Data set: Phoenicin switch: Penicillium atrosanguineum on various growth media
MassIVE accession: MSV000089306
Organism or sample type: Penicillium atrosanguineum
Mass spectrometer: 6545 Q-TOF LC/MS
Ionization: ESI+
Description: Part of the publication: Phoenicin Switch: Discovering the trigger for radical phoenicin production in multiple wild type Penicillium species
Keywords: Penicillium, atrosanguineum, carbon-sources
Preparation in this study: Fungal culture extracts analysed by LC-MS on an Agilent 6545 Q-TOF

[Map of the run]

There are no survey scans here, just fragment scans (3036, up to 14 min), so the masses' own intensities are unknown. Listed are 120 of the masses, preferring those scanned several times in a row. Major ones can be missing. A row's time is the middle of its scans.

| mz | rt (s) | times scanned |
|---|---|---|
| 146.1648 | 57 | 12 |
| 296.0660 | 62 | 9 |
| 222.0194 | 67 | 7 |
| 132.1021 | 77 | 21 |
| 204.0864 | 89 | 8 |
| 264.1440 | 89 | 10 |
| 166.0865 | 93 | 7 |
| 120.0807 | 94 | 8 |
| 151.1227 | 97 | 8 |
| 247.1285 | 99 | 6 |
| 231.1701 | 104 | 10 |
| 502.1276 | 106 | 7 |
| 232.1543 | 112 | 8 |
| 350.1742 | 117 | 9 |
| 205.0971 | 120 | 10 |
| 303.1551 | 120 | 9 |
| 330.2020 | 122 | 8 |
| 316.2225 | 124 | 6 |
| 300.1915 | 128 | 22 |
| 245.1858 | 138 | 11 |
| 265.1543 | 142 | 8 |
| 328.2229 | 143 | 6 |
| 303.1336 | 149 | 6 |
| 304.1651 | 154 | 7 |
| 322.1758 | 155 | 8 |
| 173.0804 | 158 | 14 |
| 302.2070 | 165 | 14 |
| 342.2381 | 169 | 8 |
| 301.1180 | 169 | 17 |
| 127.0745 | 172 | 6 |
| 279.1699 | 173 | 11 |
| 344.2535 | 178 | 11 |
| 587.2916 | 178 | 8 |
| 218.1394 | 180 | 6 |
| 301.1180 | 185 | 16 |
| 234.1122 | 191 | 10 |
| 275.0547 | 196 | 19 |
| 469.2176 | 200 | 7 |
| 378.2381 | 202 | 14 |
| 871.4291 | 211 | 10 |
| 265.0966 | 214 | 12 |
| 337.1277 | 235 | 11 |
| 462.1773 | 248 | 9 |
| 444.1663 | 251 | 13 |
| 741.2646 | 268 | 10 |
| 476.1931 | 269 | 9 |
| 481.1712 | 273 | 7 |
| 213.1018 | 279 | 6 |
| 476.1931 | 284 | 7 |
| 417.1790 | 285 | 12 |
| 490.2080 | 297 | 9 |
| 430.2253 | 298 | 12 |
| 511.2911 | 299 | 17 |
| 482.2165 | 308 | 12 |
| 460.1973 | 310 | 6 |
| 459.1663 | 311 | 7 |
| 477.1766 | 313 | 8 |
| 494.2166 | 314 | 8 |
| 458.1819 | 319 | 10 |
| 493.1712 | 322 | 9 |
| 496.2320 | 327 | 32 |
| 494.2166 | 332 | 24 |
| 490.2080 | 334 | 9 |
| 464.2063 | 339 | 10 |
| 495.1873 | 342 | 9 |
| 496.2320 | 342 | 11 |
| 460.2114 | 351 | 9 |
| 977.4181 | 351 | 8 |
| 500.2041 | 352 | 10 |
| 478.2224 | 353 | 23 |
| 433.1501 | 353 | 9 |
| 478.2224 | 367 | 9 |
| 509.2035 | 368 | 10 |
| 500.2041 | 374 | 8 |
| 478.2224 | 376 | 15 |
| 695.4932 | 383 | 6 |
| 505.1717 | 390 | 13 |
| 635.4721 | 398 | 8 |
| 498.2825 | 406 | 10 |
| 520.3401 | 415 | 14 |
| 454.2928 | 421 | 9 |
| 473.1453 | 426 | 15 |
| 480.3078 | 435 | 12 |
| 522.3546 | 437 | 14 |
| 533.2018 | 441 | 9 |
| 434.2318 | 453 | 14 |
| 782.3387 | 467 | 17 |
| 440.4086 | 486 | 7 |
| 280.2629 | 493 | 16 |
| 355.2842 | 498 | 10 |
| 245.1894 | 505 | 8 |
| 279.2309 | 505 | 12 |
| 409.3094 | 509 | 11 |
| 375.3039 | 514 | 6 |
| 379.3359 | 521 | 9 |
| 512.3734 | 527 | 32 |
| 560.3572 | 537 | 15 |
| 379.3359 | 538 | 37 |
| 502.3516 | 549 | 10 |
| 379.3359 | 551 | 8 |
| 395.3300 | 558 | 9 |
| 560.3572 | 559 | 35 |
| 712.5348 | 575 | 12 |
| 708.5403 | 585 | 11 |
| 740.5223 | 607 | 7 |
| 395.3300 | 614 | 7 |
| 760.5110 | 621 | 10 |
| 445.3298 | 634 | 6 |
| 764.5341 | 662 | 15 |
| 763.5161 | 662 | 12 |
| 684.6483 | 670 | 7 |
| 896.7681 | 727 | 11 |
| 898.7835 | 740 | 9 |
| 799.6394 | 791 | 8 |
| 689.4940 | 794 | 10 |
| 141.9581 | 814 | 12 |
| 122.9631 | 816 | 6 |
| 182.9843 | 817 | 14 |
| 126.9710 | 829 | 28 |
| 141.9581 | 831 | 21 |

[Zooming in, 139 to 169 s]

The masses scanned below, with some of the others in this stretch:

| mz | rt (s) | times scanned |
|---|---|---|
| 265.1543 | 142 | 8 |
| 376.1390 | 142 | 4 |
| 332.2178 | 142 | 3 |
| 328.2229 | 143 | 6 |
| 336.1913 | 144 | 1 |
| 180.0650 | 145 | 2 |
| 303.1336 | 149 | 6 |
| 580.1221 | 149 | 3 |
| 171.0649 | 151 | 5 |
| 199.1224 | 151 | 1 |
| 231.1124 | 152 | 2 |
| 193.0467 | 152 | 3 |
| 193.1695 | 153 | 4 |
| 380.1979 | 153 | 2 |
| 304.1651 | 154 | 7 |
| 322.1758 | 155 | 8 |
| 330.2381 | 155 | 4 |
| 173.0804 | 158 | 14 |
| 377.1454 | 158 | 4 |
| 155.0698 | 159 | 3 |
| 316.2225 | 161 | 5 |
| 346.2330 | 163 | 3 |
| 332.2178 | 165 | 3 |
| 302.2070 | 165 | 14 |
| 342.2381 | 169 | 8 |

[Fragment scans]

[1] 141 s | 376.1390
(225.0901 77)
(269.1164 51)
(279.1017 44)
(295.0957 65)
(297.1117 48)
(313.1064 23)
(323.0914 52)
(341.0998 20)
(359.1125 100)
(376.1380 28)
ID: The ion is C19H22NO7+. (p = 0.98).
Assigned peaks:
376.1380 C19H22NO7+ (precursor)
359.1125 C19H19O7+ loss of NH3
323.0914 C19H15O5+ loss of 2 H2O + NH3
313.1064 C18H17O5+ loss of CH5NO2
297.1117 C18H17O4+ loss of CH5NO3
295.0957 C18H15O4+
279.1017 C18H15O3+
269.1164 C17H17O3+
225.0901 C15H13O2+

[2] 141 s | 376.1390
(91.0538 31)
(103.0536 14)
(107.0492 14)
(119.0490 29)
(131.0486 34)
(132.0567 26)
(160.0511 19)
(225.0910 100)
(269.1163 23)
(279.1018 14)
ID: Ion formula probably C19H22NO7+. (p = 0.86).
Assigned peaks:
279.1018 C18H15O3+
269.1163 C17H17O3+
225.0910 C15H13O2+
160.0511 C10H8O2+•
132.0567 C9H8O+•
131.0486 C9H7O+
119.0490 C8H7O+
107.0492 C7H7O+
103.0536 C8H7+
91.0538 C7H7+

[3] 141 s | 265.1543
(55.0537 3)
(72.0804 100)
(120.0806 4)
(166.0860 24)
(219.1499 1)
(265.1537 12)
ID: C14H20N2O3, seen as [M+H]+. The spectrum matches Valylphenylalanine, CC(C)C(N)C(=O)NC(Cc1ccccc1)C(=O)O (MSI level 2). Belongs to Carboxylic acids and derivatives.
Assigned peaks:
265.1537 C14H21N2O3+ (precursor)
219.1499 C13H19N2O+ loss of CH2O2
166.0860 C9H12NO2+ (*NC(Cc1ccccc1)C(=O)O)
120.0806 C8H10N+ phenylalanine immonium
72.0804 C4H10N+ valine immonium
55.0537 C4H7+

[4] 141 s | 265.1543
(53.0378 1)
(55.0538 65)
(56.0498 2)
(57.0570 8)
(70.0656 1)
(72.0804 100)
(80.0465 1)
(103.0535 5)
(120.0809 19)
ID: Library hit: Valylphenylalanine; C14H20N2O3; [M+H]+; c1ccccc1CC(NC(=O)C(N)C(C)C)C(=O)O. (Organic acids and derivatives > Carboxylic acids and derivatives).
Assigned peaks:
120.0809 C8H10N+ phenylalanine immonium
103.0535 C8H7+
72.0804 C4H10N+ valine immonium
56.0498 C3H6N+
55.0538 C4H7+
53.0378 C4H5+

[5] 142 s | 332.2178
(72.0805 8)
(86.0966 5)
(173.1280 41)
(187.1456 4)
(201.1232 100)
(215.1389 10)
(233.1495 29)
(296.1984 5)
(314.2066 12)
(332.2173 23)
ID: Likely formula C15H29N3O5 ([M+H]+, ion C15H30N3O5+). (p = 0.96). Likely class: Polypeptides.
Chance of each structure for C15H29N3O5 [M+H]+:
Val-Thr-Ile, CCC(C)C(NC(=O)C(NC(=O)C(N)C(C)C)C(C)O)C(=O)O 8%
Val-Thr-Leu, CC(C)CC(NC(=O)C(NC(=O)C(N)C(C)C)C(C)O)C(=O)O 6%
something else 86%
Assigned peaks:
332.2173 C15H30N3O5+ (precursor)
314.2066 C15H28N3O4+ loss of H2O
233.1495 C10H21N2O4+ loss of C5H9NO
215.1389 C10H19N2O3+
201.1232 C9H17N2O3+
173.1280 C8H17N2O2+
86.0966 C5H12N+
72.0805 C4H10N+

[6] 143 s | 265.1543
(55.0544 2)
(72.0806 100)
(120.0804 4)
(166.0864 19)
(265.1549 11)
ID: Tentatively Valylphenylalanine, CC(C)C(N)C(=O)NC(Cc1ccccc1)C(=O)O or a related isomer (C14H20N2O3, [M+H]+). (p = 0.55). Likely class: Carboxylic acids and derivatives.
Assigned peaks:
265.1549 C14H21N2O3+ (precursor)
166.0864 C9H12NO2+ loss of C5H9NO
72.0806 C4H10N+

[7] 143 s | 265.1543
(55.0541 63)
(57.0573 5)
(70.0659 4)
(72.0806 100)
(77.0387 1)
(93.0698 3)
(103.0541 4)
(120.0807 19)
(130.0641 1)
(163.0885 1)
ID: Neutral formula C14H20N2O3 ([M+H]+); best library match Valylphenylalanine, SMILES CC(C)C(N)C(=O)NC(Cc1ccccc1)C(=O)O. Belongs to Organic acids and derivatives / Carboxylic acids and derivatives.
Assigned peaks:
120.0807 C8H10N+ phenylalanine immonium
103.0541 C8H7+
93.0698 C7H9+ (*Cc1ccccc1)
72.0806 C4H10N+ valine immonium
55.0541 C4H7+

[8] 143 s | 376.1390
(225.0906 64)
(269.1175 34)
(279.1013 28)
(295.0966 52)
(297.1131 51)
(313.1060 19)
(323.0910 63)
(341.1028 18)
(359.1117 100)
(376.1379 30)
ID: The ion is C19H22NO7+. (p = 0.98).
Assigned peaks:
376.1379 C19H22NO7+ (precursor)
359.1117 C19H19O7+ loss of NH3
341.1028 C19H17O6+ loss of H2O + NH3
323.0910 C19H15O5+ loss of 2 H2O + NH3
313.1060 C18H17O5+ loss of CH5NO2
297.1131 C18H17O4+ loss of CH5NO3
295.0966 C18H15O4+
279.1013 C18H15O3+
269.1175 C17H17O3+
225.0906 C15H13O2+

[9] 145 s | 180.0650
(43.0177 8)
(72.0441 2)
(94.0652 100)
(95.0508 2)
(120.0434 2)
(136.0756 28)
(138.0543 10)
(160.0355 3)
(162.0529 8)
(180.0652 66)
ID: Level 2: 4-Acetamidobenzoic acid | C9H9NO3 | [M+H]+ | OC(=O)c1ccc(NC(C)=O)cc1. Class: Benzene and substituted derivatives.
Assigned peaks:
180.0652 C9H10NO3+ (precursor)
138.0543 C7H8NO2+ loss of C2H2O
136.0756 C8H10NO+ loss of CO2
120.0434 C7H6NO+ loss of C2H4O2
94.0652 C6H8N+ loss of C3H2O3
43.0177 C2H3O+

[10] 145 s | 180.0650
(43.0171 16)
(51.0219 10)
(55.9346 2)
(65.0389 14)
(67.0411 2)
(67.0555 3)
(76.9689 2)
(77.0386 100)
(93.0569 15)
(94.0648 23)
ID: Likely formula C9H9NO3 ([M+H]+, ion C9H10NO3+). (p = 0.98).
Chance of each structure for C9H9NO3 [M+H]+:
4-Acetamidobenzoic acid, CC(=O)Nc1ccc(C(=O)O)cc1 34%
something else 66%
Assigned peaks:
94.0648 C6H8N+ loss of C3H2O3
93.0569 C6H7N+•
77.0386 C6H5+
65.0389 C5H5+
43.0171 C2H3O+

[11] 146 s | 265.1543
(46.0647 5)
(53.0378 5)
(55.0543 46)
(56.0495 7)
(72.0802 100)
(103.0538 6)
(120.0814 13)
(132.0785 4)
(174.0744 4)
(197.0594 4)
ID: Formula C14H20N2O3, ion [M+H]+. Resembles Valylphenylalanine (CC(C)C(N)C(=O)NC(Cc1ccccc1)C(=O)O) but not peak for peak; possibly an isomer. (Carboxylic acids and derivatives).
Assigned peaks:
120.0814 C8H10N+
103.0538 C8H7+
72.0802 C4H10N+
56.0495 C3H6N+
55.0543 C4H7+
53.0378 C4H5+

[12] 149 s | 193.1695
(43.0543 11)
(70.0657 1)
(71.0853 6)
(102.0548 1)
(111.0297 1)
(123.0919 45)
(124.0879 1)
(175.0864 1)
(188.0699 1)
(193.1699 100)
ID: The ion is C12H21N2+. (p = 0.99).
Assigned peaks:
193.1699 C12H21N2+ (precursor)
123.0919 C7H11N2+ loss of C5H10
71.0853 C5H11+
43.0543 C3H7+

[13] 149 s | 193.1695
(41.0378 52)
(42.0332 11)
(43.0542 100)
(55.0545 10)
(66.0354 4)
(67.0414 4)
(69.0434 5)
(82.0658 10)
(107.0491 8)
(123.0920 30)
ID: Ion formula probably C12H21N2+. (p = 0.88).
Assigned peaks:
123.0920 C7H11N2+ loss of C5H10
82.0658 C5H8N+
55.0545 C4H7+
43.0542 C3H7+
42.0332 C2H4N+
41.0378 C3H5+

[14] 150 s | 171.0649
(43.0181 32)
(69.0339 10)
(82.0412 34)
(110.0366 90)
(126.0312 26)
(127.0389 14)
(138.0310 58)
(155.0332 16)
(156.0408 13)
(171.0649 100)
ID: Likely formula C8H10O4 ([M+H]+, ion C8H11O4+). (p = 0.99).
Chance of each structure for C8H10O4 [M+H]+:
2,3-dimethoxy-6-methylpyran-4-one, COc1oc(C)cc(=O)c1OC 23%
3,5-dimethoxy-2-methylpyran-4-one, COc1coc(C)c(OC)c1=O 12%
COc1c(C)oc(C)c(O)c1=O (in silico) 3%
something else 62%
Assigned peaks:
171.0649 C8H11O4+ (precursor)
156.0408 C7H8O4+•
155.0332 C7H7O4+ loss of CH4
138.0310 C7H6O3+•
127.0389 C6H7O3+ loss of C2H4O
126.0312 C6H6O3+•
110.0366 C6H6O2+•
69.0339 C4H5O+
43.0181 C2H3O+

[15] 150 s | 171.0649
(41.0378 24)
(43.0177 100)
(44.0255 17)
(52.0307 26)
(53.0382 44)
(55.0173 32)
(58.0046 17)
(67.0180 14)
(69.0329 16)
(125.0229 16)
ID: Likely formula C8H10O4 ([M+H]+, ion C8H11O4+). (p = 0.99).
Chance of each structure for C8H10O4 [M+H]+:
2,3-dimethoxy-6-methylpyran-4-one, COc1oc(C)cc(=O)c1OC 23%
COc1c(CO)oc(C)cc1=O (in silico) 4%
something else 73%
Assigned peaks:
125.0229 C6H5O3+ loss of C2H6O
69.0329 C4H5O+
67.0180 C4H3O+
55.0173 C3H3O+
53.0382 C4H5+
43.0177 C2H3O+
41.0378 C3H5+

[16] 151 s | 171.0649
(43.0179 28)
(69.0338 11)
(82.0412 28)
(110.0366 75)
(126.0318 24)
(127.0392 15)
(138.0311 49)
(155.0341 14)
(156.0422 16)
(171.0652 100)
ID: Likely formula C8H10O4 ([M+H]+, ion C8H11O4+). (p = 0.99).
Chance of each structure for C8H10O4 [M+H]+:
2,3-dimethoxy-6-methylpyran-4-one, COc1oc(C)cc(=O)c1OC 23%
3,5-dimethoxy-2-methylpyran-4-one, COc1coc(C)c(OC)c1=O 12%
COc1c(C)oc(C)c(O)c1=O (in silico) 3%
something else 62%
Assigned peaks:
171.0652 C8H11O4+ (precursor)
156.0422 C7H8O4+•
155.0341 C7H7O4+ loss of CH4
138.0311 C7H6O3+•
127.0392 C6H7O3+ loss of C2H4O
126.0318 C6H6O3+•
110.0366 C6H6O2+•
69.0338 C4H5O+
43.0179 C2H3O+

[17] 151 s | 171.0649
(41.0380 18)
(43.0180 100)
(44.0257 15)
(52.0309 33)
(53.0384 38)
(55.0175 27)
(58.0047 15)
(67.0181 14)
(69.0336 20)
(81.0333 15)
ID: Likely formula C8H10O4 ([M+H]+, ion C8H11O4+). (p = 0.99).
Chance of each structure for C8H10O4 [M+H]+:
2,3-dimethoxy-6-methylpyran-4-one, COc1oc(C)cc(=O)c1OC 23%
COc1c(CO)oc(C)cc1=O (in silico) 4%
something else 73%
Assigned peaks:
81.0333 C5H5O+ loss of C3H6O3
69.0336 C4H5O+
67.0181 C4H3O+
55.0175 C3H3O+
53.0384 C4H5+
43.0180 C2H3O+
41.0380 C3H5+

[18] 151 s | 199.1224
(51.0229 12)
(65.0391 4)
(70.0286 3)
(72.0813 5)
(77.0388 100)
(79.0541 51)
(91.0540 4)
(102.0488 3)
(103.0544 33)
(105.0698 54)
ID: The ion is C13H15N2+. (p = 0.99).
Chance of each structure:
1-[(3-methylphenyl)methyl]pyridin-1-ium-2-amine, Cc1cccc(C[n+]2ccccc2N)c1 as [M]+ 29%
1-[(2-methylphenyl)methyl]pyridin-4-imine, Cc1ccccc1Cn1ccc(=N)cc1 as [M+H]+ 8%
Cc1ccccc1C[n+]1ccccc1N as [M]+ (in silico) 5%
1-[(3-methylphenyl)methyl]pyridin-4-imine, Cc1cccc(Cn2ccc(=N)cc2)c1 as [M]+ 4%
something else 54%
Assigned peaks:
105.0698 C8H9+ loss of C5H6N2
103.0544 C8H7+ loss of C5H8N2
79.0541 C6H7+
77.0388 C6H5+
72.0813 C4H10N+
51.0229 C4H3+

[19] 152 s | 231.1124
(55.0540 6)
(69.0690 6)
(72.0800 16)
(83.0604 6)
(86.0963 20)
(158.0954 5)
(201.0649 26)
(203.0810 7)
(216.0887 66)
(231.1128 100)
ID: Likely formula C13H14N2O2 ([M+H]+, ion C13H15N2O2+). (p = 0.91).
Assigned peaks:
231.1128 C13H15N2O2+ (precursor)
216.0887 C12H12N2O2+•
203.0810 C11H11N2O2+ loss of C2H4
201.0649 C11H9N2O2+ loss of C2H6
158.0954 C11H12N+ loss of C2H3NO2
83.0604 C4H7N2+
72.0800 C4H10N+
69.0690 C5H9+
55.0540 C4H7+

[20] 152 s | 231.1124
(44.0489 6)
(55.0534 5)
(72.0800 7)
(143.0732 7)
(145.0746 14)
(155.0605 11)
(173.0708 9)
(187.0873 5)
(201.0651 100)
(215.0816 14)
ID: Likely formula C13H14N2O2 ([M+H]+, ion C13H15N2O2+). (p = 0.95).
Assigned peaks:
215.0816 C12H11N2O2+ loss of CH4
201.0651 C11H9N2O2+ loss of C2H6
187.0873 C11H11N2O+ loss of C2H4O
173.0708 C10H9N2O+ loss of C3H6O
155.0605 C10H7N2+ loss of C3H8O2
72.0800 C4H10N+
55.0534 C4H7+
44.0489 C2H6N+

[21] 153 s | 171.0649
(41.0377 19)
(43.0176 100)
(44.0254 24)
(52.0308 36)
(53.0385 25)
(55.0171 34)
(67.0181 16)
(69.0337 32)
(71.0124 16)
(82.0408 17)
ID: Likely formula C8H10O4 ([M+H]+, ion C8H11O4+). (p = 0.98).
Chance of each structure for C8H10O4 [M+H]+:
2,3-dimethoxy-6-methylpyran-4-one, COc1oc(C)cc(=O)c1OC 23%
COc1c(CO)oc(C)cc1=O (in silico) 4%
something else 73%
Assigned peaks:
71.0124 C3H3O2+
69.0337 C4H5O+
67.0181 C4H3O+
55.0171 C3H3O+
53.0385 C4H5+
43.0176 C2H3O+
41.0377 C3H5+

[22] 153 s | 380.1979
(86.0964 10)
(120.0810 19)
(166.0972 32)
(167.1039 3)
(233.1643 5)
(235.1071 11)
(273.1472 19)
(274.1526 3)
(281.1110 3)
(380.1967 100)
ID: Small ions: 166.0972 C8H12N3O+, 120.0810 C8H10N+, 86.0964 C5H12N+. No confident formula. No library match.

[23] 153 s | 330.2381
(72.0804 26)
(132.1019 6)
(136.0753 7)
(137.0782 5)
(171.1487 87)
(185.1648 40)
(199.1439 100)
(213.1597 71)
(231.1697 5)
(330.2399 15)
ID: Likely formula C16H31N3O4 ([M+H]+, ion C16H32N3O4+). (p = 0.95).
Chance of each structure for C16H31N3O4 [M+H]+:
Val-Val-Ile, CCC(C)C(NC(=O)C(NC(=O)C(N)C(C)C)C(C)C)C(=O)O 25%
Val-Val-Leu, CC(C)CC(NC(=O)C(NC(=O)C(N)C(C)C)C(C)C)C(=O)O 16%
something else 59%
Assigned peaks:
330.2399 C16H32N3O4+ (precursor)
231.1697 C11H23N2O3+ loss of C5H9NO
213.1597 C11H21N2O2+
199.1439 C10H19N2O2+
185.1648 C10H21N2O+
171.1487 C9H19N2O+
136.0753 C8H10NO+
132.1019 C6H14NO2+
72.0804 C4H10N+

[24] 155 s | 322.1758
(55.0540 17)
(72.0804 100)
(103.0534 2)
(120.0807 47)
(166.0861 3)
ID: Likely formula C16H23N3O4 ([M+H]+, ion C16H24N3O4+). (p = 1.00).
Chance of each structure for C16H23N3O4 [M+H]+:
Val-Phe-Gly, CC(C)C(N)C(=O)NC(Cc1ccccc1)C(=O)NCC(=O)O 12%
something else 88%
Assigned peaks:
120.0807 C8H10N+
72.0804 C4H10N+
55.0540 C4H7+

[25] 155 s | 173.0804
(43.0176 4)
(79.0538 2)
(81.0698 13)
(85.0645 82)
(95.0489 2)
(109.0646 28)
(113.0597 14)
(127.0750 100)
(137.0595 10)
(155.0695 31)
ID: Likely formula C8H12O4 ([M+H]+, ion C8H13O4+). (p = 0.97).
Assigned peaks:
155.0695 C8H11O3+ loss of H2O
137.0595 C8H9O2+ loss of 2 H2O
127.0750 C7H11O2+ loss of CH2O2
113.0597 C6H9O2+ loss of C2H4O2
109.0646 C7H9O+ loss of CH2O2 + H2O
85.0645 C5H9O+ loss of C3H4O3
81.0698 C6H9+ loss of C2H4O4

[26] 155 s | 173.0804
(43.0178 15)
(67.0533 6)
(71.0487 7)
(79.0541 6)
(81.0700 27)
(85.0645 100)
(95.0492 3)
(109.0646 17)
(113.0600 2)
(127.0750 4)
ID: The ion is C8H13O4+. (p = 1.00).
Assigned peaks:
127.0750 C7H11O2+ loss of CH2O2
109.0646 C7H9O+ loss of CH2O2 + H2O
85.0645 C5H9O+ loss of C3H4O3
81.0700 C6H9+ loss of C2H4O4
79.0541 C6H7+ loss of C2H6O4
71.0487 C4H7O+
67.0533 C5H7+
43.0178 C2H3O+

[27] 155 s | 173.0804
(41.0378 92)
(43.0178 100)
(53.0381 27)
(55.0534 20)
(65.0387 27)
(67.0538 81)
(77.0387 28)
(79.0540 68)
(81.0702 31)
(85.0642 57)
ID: Likely formula C8H12O4 ([M+H]+, ion C8H13O4+). (p = 0.99).
Assigned peaks:
85.0642 C5H9O+ loss of C3H4O3
81.0702 C6H9+ loss of C2H4O4
79.0540 C6H7+ loss of C2H6O4
77.0387 C6H5+
67.0538 C5H7+
65.0387 C5H5+
55.0534 C4H7+
53.0381 C4H5+
43.0178 C2H3O+
41.0378 C3H5+

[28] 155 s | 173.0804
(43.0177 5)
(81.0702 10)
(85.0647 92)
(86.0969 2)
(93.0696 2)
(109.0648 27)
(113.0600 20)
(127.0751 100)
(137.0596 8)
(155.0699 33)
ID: Likely formula C8H12O4 ([M+H]+, ion C8H13O4+). (p = 0.97).
Assigned peaks:
155.0699 C8H11O3+ loss of H2O
137.0596 C8H9O2+ loss of 2 H2O
127.0751 C7H11O2+ loss of CH2O2
113.0600 C6H9O2+ loss of C2H4O2
109.0648 C7H9O+ loss of CH2O2 + H2O
85.0647 C5H9O+ loss of C3H4O3
81.0702 C6H9+ loss of C2H4O4
43.0177 C2H3O+

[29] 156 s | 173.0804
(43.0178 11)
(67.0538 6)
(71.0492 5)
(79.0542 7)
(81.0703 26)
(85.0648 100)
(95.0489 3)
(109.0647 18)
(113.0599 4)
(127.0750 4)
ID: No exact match. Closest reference: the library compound, CC(O)CCC(O)CC1CCC(=O)O1 ([M+H]+ 203.1278), shifted by -30.0470 (-C2H6). That gives C8H12O4 ([M+H]+). The formula is firmer than the structure.
Assigned peaks:
95.0489 C6H7O+ loss of C2H6O3
85.0648 C5H9O+ loss of C3H4O3
81.0703 C6H9+ loss of C2H4O4
79.0542 C6H7+ loss of C2H6O4
67.0538 C5H7+
43.0178 C2H3O+

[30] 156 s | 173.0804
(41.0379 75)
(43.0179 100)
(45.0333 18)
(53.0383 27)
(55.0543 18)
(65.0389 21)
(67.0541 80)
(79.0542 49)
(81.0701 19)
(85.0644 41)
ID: The ion is C8H13O4+. (p = 1.00).
Assigned peaks:
85.0644 C5H9O+ loss of C3H4O3
81.0701 C6H9+ loss of C2H4O4
79.0542 C6H7+ loss of C2H6O4
67.0541 C5H7+
65.0389 C5H5+
55.0543 C4H7+
53.0383 C4H5+
45.0333 C2H5O+
43.0179 C2H3O+
41.0379 C3H5+

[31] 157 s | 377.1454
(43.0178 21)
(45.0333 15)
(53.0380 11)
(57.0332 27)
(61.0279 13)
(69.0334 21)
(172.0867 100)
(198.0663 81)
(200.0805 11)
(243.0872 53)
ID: Putatively Riboflavin (C17H20N4O6, [M+H]+): Cc1cc2nc3c(=O)[nH]c(=O)nc-3n(CC(O)C(O)C(O)CO)c2cc1C. Class: Pteridines and derivatives.
Assigned peaks:
198.0663 C11H8N3O+
172.0867 C10H10N3+
69.0334 C4H5O+
61.0279 C2H5O2+
57.0332 C3H5O+
53.0380 C4H5+
45.0333 C2H5O+
43.0178 C2H3O+

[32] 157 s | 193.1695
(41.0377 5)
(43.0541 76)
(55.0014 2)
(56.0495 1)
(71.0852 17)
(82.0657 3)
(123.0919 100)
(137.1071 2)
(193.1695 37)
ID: The ion is C12H21N2+. (p = 0.99).
Assigned peaks:
193.1695 C12H21N2+ (precursor)
123.0919 C7H11N2+ loss of C5H10
71.0852 C5H11+
43.0541 C3H7+
41.0377 C3H5+

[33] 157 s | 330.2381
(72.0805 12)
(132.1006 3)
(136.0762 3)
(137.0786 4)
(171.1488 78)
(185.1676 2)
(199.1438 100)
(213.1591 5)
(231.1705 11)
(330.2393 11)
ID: Likely formula C16H31N3O4 ([M+H]+, ion C16H32N3O4+). (p = 0.97).
Chance of each structure for C16H31N3O4 [M+H]+:
Val-Val-Ile, CCC(C)C(NC(=O)C(NC(=O)C(N)C(C)C)C(C)C)C(=O)O 25%
Val-Val-Leu, CC(C)CC(NC(=O)C(NC(=O)C(N)C(C)C)C(C)C)C(=O)O 16%
something else 59%
Assigned peaks:
330.2393 C16H32N3O4+ (precursor)
231.1705 C11H23N2O3+ loss of C5H9NO
213.1591 C11H21N2O2+
199.1438 C10H19N2O2+
171.1488 C9H19N2O+
72.0805 C4H10N+

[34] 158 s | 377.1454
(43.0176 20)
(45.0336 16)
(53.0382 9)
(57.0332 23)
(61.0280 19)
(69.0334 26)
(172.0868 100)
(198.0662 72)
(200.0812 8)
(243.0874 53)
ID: Riboflavin, C17H20N4O6, [M+H]+, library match (level 2). SMILES C(O)C(O)C(O)C(O)Cn1c2nc(=O)[nH]c(=O)c-2nc2cc(C)c(C)cc21. Compound class: Organoheterocyclic compounds > Pteridines and derivatives.
Assigned peaks:
243.0874 C12H11N4O2+ (*n1c2nc(=O)[nH]c(=O)c-2nc2cc(C)c(C)cc21)
200.0812 C11H10N3O+
198.0662 C11H8N3O+
172.0868 C10H10N3+
69.0334 C4H5O+
61.0280 C2H5O2+
57.0332 C3H5O+
53.0382 C4H5+
45.0336 C2H5O+
43.0176 C2H3O+

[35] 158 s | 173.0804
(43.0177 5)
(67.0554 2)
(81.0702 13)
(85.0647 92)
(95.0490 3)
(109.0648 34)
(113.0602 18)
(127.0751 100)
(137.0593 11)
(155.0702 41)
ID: The ion is C8H13O4+. (p = 1.00).
Assigned peaks:
155.0702 C8H11O3+ loss of H2O
137.0593 C8H9O2+ loss of 2 H2O
127.0751 C7H11O2+ loss of CH2O2
113.0602 C6H9O2+ loss of C2H4O2
109.0648 C7H9O+ loss of CH2O2 + H2O
85.0647 C5H9O+ loss of C3H4O3
81.0702 C6H9+ loss of C2H4O4
43.0177 C2H3O+

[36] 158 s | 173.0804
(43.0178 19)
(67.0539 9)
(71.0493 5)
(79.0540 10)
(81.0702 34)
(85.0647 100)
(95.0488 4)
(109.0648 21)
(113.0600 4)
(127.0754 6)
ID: Likely formula C8H12O4 ([M+H]+, ion C8H13O4+). (p = 0.98).
Assigned peaks:
127.0754 C7H11O2+ loss of CH2O2
113.0600 C6H9O2+ loss of C2H4O2
109.0648 C7H9O+ loss of CH2O2 + H2O
85.0647 C5H9O+ loss of C3H4O3
81.0702 C6H9+ loss of C2H4O4
79.0540 C6H7+ loss of C2H6O4
71.0493 C4H7O+
67.0539 C5H7+
43.0178 C2H3O+

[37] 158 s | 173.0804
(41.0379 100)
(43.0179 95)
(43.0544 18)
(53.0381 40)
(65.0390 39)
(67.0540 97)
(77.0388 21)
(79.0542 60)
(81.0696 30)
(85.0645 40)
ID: Likely formula C8H12O4 ([M+H]+, ion C8H13O4+). (p = 0.99).
Assigned peaks:
85.0645 C5H9O+ loss of C3H4O3
81.0696 C6H9+ loss of C2H4O4
79.0542 C6H7+ loss of C2H6O4
77.0388 C6H5+
67.0540 C5H7+
65.0390 C5H5+
53.0381 C4H5+
43.0544 C3H7+
43.0179 C2H3O+
41.0379 C3H5+

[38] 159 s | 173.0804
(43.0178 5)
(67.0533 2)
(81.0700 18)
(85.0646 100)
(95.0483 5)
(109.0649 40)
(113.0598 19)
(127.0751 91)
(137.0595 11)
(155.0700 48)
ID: The ion is C8H13O4+. (p = 1.00).
Assigned peaks:
155.0700 C8H11O3+ loss of H2O
137.0595 C8H9O2+ loss of 2 H2O
127.0751 C7H11O2+ loss of CH2O2
113.0598 C6H9O2+ loss of C2H4O2
109.0649 C7H9O+ loss of CH2O2 + H2O
95.0483 C6H7O+ loss of C2H6O3
85.0646 C5H9O+ loss of C3H4O3
81.0700 C6H9+ loss of C2H4O4
43.0178 C2H3O+

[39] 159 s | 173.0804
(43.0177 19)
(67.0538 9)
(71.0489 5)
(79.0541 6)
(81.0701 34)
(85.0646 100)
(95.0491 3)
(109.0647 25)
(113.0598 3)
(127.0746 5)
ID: Likely formula C8H12O4 ([M+H]+, ion C8H13O4+). (p = 0.98).
Assigned peaks:
127.0746 C7H11O2+ loss of CH2O2
109.0647 C7H9O+ loss of CH2O2 + H2O
85.0646 C5H9O+ loss of C3H4O3
81.0701 C6H9+ loss of C2H4O4
79.0541 C6H7+ loss of C2H6O4
71.0489 C4H7O+
67.0538 C5H7+
43.0177 C2H3O+

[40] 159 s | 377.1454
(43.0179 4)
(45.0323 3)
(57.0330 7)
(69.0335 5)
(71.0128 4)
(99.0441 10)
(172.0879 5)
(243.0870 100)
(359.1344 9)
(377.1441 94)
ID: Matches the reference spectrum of Riboflavin. Formula C17H20N4O6, ion [M+H]+, structure n1c2n(CC(O)C(O)C(O)CO)c3cc(C)c(C)cc3nc-2c(=O)[nH]c1=O. Belongs to Organoheterocyclic compounds / Pteridines and derivatives.
Assigned peaks:
377.1441 C17H21N4O6+ (precursor)
359.1344 C17H19N4O5+ loss of H2O
99.0441 C5H7O2+
71.0128 C3H3O2+
69.0335 C4H5O+
57.0330 C3H5O+

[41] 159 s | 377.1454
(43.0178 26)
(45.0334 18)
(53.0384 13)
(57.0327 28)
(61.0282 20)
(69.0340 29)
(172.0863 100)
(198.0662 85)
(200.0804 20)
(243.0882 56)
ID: [M+H]+ of Riboflavin (C17H20N4O6); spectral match. Cc1cc2nc3c(=O)[nH]c(=O)nc-3n(CC(O)C(O)C(O)CO)c2cc1C. Belongs to Organoheterocyclic compounds / Pteridines and derivatives.
Assigned peaks:
243.0882 C12H11N4O2+ (*n1c2nc(=O)[nH]c(=O)c-2nc2cc(C)c(C)cc21)
198.0662 C11H8N3O+
172.0863 C10H10N3+
69.0340 C4H5O+
61.0282 C2H5O2+
57.0327 C3H5O+
53.0384 C4H5+
45.0334 C2H5O+
43.0178 C2H3O+

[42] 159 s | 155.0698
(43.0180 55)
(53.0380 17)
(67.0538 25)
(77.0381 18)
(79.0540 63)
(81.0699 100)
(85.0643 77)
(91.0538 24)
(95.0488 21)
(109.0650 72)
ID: Comes out with scan 25, and together they fit one molecule, C8H12O4, as [M+H]+ there and [M+H-H2O]+ here. The ion is then C8H11O3+.
Assigned peaks:
109.0650 C7H9O+ loss of CH2O2
95.0488 C6H7O+ loss of C2H4O2
91.0538 C7H7+ loss of CH2O2 + H2O
85.0643 C5H9O+ loss of C3H2O2
81.0699 C6H9+ loss of C2H2O3
79.0540 C6H7+ loss of C2H4O3
77.0381 C6H5+ loss of C2H6O3
67.0538 C5H7+ loss of C3H4O3
53.0380 C4H5+
43.0180 C2H3O+

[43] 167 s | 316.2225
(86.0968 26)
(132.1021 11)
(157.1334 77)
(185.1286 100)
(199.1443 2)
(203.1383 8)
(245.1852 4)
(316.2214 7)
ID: Likely formula C15H29N3O4 ([M+H]+, ion C15H30N3O4+). (p = 0.98).
Chance of each structure for C15H29N3O4 [M+H]+:
Leu-Ala-Leu, CC(C)CC(N)C(=O)NC(C)C(=O)NC(CC(C)C)C(=O)O 6%
Ala-Ile-Ile, CCC(C)C(NC(=O)C(NC(=O)C(C)N)C(C)CC)C(=O)O 3%
Ala-Leu-Ile, CCC(C)C(NC(=O)C(CC(C)C)NC(=O)C(C)N)C(=O)O 3%
something else 88%
Assigned peaks:
316.2214 C15H30N3O4+ (precursor)
203.1383 C9H19N2O3+
185.1286 C9H17N2O2+
157.1334 C8H17N2O+
132.1021 C6H14NO2+
86.0968 C5H12N+

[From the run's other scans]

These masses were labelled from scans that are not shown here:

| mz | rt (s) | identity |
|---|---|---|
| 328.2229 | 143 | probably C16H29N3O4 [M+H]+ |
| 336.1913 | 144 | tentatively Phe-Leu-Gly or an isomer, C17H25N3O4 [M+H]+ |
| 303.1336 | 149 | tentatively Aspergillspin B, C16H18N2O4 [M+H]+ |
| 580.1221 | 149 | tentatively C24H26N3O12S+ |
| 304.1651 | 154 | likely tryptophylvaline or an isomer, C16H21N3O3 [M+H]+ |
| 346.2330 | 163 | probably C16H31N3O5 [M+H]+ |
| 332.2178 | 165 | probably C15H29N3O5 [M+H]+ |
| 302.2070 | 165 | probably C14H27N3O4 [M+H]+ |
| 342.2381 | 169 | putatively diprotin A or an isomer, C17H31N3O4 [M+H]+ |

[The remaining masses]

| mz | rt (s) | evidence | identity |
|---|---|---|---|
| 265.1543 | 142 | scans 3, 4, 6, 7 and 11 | putatively Valylphenylalanine, C14H20N2O3 [M+H]+ |
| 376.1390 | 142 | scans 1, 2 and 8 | C19H22NO7+ |
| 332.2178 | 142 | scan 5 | probably C15H29N3O5 [M+H]+ |
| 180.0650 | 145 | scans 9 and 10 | putatively 4-Acetamidobenzoic acid, C9H9NO3 [M+H]+ |
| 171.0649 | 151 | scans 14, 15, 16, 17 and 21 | probably C8H10O4 [M+H]+ |
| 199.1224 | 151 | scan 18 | C13H15N2+ |
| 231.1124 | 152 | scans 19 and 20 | probably C13H14N2O2 [M+H]+ |
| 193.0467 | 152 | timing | probably [M+Na]+ of the molecule that gives 171.0649 (C8H10O4) |
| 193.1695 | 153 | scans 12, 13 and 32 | C12H21N2+ |
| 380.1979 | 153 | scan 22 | unlabelled |
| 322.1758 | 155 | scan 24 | probably C16H23N3O4 [M+H]+ |
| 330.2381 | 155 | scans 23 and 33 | probably C16H31N3O4 [M+H]+ |
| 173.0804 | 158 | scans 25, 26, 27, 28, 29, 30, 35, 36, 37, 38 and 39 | probably C8H12O4 [M+H]+ |
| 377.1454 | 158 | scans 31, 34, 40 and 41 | putatively Riboflavin, C17H20N4O6 [M+H]+ |
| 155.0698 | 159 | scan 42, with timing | probably [M+H-H2O]+ of the molecule that gives 173.0804 (C8H12O4) |
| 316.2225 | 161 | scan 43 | probably C15H29N3O4 [M+H]+ |

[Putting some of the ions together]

- At 151 s, 2 masses probably come from one molecule, C8H10O4: 171.0649 [M+H]+ and 193.0467 [M+Na]+.
- At 158 s, 2 masses probably come from one molecule, C8H12O4: 173.0804 [M+H]+ and 155.0698 [M+H-H2O]+.